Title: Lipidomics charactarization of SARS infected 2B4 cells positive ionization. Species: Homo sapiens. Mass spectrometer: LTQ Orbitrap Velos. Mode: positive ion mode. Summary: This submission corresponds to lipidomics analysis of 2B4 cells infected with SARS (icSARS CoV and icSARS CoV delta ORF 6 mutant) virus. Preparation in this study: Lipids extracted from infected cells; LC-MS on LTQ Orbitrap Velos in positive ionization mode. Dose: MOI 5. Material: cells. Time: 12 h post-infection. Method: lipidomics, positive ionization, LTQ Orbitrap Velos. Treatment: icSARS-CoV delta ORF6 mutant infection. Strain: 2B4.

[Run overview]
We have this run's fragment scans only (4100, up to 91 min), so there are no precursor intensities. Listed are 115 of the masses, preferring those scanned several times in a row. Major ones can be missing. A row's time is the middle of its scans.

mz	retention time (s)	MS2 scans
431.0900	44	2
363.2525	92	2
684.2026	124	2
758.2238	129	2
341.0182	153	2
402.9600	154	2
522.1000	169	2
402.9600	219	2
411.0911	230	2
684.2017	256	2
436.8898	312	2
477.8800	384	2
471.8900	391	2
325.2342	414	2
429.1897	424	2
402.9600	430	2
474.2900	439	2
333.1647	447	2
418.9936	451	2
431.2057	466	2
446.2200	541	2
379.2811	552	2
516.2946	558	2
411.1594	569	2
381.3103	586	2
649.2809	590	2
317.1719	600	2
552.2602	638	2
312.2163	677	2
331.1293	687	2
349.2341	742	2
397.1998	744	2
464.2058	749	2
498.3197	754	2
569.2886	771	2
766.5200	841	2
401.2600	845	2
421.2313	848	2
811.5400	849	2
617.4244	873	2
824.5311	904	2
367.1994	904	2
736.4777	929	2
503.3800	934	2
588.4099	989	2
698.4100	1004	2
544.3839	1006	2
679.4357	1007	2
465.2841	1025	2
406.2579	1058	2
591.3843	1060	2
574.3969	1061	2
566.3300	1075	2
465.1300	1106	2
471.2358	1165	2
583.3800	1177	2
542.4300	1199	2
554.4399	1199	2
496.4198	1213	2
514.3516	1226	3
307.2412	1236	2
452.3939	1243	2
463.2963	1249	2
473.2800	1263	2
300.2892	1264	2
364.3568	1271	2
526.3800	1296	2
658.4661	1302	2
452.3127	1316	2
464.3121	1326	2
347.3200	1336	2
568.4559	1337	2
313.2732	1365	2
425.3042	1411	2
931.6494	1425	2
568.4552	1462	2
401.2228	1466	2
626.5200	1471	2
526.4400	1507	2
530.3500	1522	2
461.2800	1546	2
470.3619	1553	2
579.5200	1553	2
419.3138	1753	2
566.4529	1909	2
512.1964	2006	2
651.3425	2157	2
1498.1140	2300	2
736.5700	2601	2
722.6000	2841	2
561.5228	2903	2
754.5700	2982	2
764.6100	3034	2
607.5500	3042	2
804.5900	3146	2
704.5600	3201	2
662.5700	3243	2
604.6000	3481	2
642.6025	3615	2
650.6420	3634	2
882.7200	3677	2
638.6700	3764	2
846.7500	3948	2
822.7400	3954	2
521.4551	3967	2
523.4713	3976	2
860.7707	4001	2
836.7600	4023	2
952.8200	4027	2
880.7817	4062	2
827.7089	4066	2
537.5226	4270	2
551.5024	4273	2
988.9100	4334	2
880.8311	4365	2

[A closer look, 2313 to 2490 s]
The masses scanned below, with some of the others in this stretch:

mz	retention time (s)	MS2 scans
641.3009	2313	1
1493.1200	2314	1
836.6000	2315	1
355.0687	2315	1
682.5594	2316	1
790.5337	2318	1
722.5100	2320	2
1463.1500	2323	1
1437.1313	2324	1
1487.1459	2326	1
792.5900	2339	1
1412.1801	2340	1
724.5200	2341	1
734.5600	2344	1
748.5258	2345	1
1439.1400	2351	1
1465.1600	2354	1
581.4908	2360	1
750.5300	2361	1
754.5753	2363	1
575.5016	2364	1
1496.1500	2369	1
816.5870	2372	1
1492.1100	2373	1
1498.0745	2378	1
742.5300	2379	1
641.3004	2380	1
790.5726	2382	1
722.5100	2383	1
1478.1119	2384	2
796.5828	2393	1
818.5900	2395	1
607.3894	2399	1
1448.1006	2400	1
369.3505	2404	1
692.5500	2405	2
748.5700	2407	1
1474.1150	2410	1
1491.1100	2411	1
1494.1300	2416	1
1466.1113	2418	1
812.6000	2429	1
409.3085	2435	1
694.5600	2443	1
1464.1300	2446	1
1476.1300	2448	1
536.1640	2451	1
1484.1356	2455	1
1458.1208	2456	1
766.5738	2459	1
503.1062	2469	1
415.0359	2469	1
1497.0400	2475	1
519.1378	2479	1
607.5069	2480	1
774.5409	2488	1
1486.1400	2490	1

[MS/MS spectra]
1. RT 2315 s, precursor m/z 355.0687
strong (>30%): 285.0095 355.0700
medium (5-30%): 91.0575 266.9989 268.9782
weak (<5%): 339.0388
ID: Reads as siloxane background ion.

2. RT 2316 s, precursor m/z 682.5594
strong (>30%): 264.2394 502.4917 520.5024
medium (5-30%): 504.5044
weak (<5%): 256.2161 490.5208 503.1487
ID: Ion formula C40H76NO7+; adduct and structure open. A better scan would help confirm this.

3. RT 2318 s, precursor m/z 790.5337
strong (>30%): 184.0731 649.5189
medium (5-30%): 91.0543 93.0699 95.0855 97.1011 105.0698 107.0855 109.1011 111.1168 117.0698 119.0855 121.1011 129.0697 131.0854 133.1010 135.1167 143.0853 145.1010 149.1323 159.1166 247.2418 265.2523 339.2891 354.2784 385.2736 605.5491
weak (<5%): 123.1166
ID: Ion formula C45H77NO8P+; adduct and structure open.
Fragment ions:
m/z 91.0543 C7H7+
m/z 93.0699 C7H9+
m/z 95.0855 C7H11+
m/z 97.1011 C7H13+
m/z 105.0698 C8H9+
m/z 107.0855 C8H11+
m/z 109.1011 C8H13+
m/z 111.1168 C8H15+
m/z 117.0698 C9H9+
m/z 119.0855 C9H11+
m/z 121.1011 C9H13+
m/z 123.1166 C9H15+
m/z 129.0697 C10H9+
m/z 131.0854 C10H11+
m/z 133.1010 C10H13+
m/z 135.1167 C10H15+
m/z 143.0853 C11H11+
m/z 145.1010 C11H13+
m/z 149.1323 C11H17+
m/z 159.1166 C12H15+
m/z 184.0731 C5H15NO4P+
m/z 247.2418 C18H31+
m/z 265.2523 C18H33O+
m/z 339.2891 C21H39O3+
m/z 354.2784 C24H36NO+
m/z 385.2736 C25H37O3+
m/z 605.5491 C39H73O4+
m/z 649.5189 C43H69O4+

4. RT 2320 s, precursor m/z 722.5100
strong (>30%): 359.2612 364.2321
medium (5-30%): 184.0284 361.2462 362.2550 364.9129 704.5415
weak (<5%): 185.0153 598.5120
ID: Tentative composition C41H73NO7P+.

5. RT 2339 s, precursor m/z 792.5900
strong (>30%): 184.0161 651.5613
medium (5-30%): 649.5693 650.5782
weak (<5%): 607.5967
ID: Tentative composition C46H83NO7P+. A better scan would help confirm this.
Fragment ions:
m/z 184.0161 C7H7NO3P+
m/z 649.5693 C41H78O3P+

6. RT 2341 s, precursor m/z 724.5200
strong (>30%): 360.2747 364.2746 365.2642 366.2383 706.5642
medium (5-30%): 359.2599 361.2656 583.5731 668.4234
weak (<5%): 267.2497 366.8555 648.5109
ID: Formula candidates: C39H76NNaO7P+ 0.08.

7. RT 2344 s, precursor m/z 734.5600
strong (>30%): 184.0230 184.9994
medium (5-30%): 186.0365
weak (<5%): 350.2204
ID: Formula candidates: C40H82NO6P2+ 0.43.

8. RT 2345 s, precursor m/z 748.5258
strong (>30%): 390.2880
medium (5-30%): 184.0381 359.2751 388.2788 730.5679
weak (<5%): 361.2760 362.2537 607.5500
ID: Tentative composition C43H75NO7P+. A better scan would help confirm this.

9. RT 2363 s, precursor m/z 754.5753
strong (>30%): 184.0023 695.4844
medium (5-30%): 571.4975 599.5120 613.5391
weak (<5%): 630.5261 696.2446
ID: Formula candidates: C43H81NO7P+ 0.17.

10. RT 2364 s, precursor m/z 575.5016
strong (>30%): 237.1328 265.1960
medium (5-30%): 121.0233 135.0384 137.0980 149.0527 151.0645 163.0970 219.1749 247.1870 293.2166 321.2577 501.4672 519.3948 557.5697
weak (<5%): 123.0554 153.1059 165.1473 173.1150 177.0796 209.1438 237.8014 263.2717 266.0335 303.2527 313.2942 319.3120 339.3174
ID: Tentative composition C37H67O4+.

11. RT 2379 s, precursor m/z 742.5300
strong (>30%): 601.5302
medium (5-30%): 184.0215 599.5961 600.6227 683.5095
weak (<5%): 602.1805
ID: Tentative composition C39H78NNaO8P+. A better scan would help confirm this.
Fragment ions:
m/z 184.0215 C5H7NNaO5+
m/z 601.5302 C36H74O4P+

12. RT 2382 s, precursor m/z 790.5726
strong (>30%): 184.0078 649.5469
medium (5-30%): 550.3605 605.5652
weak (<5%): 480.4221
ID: Tentative composition C46H81NO7P+. A better scan would help confirm this.

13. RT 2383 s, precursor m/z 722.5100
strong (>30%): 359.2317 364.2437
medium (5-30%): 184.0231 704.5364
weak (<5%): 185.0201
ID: Tentative composition C41H73NO7P+. A better scan would help confirm this.

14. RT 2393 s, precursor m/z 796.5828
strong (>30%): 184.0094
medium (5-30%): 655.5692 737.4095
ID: Tentative composition C45H83NO8P+.

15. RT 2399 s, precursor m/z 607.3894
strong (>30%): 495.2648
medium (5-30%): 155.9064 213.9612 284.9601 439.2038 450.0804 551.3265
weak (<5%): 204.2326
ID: Likely formula C38H55O4P ([M+H]+, ion C38H56O4P+).
Structure candidates for C38H55O4P [M+H]+, most likely first:
CC(C)(C)c1ccc(OP(=O)(Oc2ccc(C(C)(C)C)cc2C(C)(C)C)Oc2ccc(C(C)(C)C)cc2C(C)(C)C)cc1 (in silico) (0.16)
(2-tert-butylphenyl) bis(2,4-ditert-butylphenyl) phosphate, CC(C)(C)c1ccc(OP(=O)(Oc2ccccc2C(C)(C)C)Oc2ccc(C(C)(C)C)cc2C(C)(C)C)c(C(C)(C)C)c1 (0.04)
not listed (0.80)
Fragment ions:
m/z 439.2038 C26H32O4P+
m/z 495.2648 C30H40O4P+
m/z 551.3265 C34H48O4P+ loss of C4H8

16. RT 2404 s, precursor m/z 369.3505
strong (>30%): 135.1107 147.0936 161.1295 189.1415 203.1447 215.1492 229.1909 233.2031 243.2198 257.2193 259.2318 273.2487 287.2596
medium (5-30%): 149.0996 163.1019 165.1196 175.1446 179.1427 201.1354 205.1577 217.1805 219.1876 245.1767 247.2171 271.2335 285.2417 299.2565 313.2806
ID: Tentative composition C27H45+. A better scan would help confirm this. Much of the strong signal is not assigned to this ion.

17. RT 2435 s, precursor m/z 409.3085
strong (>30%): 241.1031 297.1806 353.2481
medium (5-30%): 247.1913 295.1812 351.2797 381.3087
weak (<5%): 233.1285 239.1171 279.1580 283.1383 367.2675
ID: Tentative composition C28H41O2+. A better scan would help confirm this.

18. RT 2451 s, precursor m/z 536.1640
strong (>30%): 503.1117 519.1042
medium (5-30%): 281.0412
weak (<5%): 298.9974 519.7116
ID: Reads as siloxane background ion. A better scan would help confirm this.

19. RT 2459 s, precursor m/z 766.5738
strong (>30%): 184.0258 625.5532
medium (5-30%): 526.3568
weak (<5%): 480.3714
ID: Tentative composition C44H81NO7P+.

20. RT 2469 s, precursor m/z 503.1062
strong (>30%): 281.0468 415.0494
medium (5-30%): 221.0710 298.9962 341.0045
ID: Reads as siloxane background ion.

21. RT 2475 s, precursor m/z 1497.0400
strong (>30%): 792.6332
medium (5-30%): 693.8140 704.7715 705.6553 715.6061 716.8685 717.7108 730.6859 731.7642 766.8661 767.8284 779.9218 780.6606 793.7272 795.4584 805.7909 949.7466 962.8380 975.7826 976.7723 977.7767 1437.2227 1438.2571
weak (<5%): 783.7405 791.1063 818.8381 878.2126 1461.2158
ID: Tentative composition C83H152NO17P2+. A better scan would help confirm this. Much of the strong signal is not assigned to this ion.

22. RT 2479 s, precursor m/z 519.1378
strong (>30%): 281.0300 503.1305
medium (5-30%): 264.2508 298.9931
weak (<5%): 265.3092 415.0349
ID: Reads as siloxane background ion. A better scan would help confirm this.

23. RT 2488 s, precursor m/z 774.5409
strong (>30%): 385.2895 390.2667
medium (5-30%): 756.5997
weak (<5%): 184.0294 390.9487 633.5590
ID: Tentative composition C45H77NO7P+. A better scan would help confirm this.
Fragment ions:
m/z 385.2895 C29H37+
m/z 633.5590 C44H73O2+

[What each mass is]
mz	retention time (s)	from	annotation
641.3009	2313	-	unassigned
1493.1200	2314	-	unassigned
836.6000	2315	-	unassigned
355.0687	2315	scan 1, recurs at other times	probably a siloxane background ion (perhaps background, or a peak's tail)
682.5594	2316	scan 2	probably C40H76NO7+
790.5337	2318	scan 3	C45H77NO8P+
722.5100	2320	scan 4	tentatively C41H73NO7P+
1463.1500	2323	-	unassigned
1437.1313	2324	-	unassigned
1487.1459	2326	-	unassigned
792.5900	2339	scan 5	tentatively C46H83NO7P+
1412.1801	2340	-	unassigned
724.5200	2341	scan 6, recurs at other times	unassigned (perhaps background, or a peak's tail)
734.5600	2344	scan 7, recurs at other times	unassigned (perhaps background, or a peak's tail)
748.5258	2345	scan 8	tentatively C43H75NO7P+
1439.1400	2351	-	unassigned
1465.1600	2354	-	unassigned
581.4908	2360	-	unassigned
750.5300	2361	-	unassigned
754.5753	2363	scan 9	unassigned
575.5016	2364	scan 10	tentatively C37H67O4+
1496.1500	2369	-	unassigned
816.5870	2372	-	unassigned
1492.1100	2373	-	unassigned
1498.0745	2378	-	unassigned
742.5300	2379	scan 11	tentatively C39H78NNaO8P+
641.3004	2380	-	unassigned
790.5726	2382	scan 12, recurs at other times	tentatively C46H81NO7P+ (perhaps background, or a peak's tail)
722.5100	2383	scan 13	tentatively C41H73NO7P+
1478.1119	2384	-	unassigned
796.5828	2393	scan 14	tentatively C45H83NO8P+
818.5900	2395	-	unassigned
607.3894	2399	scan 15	probably C38H55O4P [M+H]+
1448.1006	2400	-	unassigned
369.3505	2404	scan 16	tentatively C27H45+ (the spectrum may be mixed)
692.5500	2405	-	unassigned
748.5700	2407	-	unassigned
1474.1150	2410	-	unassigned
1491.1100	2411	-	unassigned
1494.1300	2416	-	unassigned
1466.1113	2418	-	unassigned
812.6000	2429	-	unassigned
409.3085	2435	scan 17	tentatively C28H41O2+
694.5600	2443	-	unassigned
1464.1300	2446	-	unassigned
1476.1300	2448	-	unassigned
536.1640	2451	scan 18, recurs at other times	probably a siloxane background ion (perhaps background, or a peak's tail)
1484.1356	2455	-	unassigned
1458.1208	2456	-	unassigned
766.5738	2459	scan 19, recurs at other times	tentatively C44H81NO7P+ (perhaps background, or a peak's tail)
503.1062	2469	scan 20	probably a siloxane background ion
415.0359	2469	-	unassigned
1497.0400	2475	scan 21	tentatively C83H152NO17P2+ (the spectrum may be mixed)
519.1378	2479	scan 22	probably a siloxane background ion
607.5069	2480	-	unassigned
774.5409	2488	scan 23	tentatively C45H77NO7P+
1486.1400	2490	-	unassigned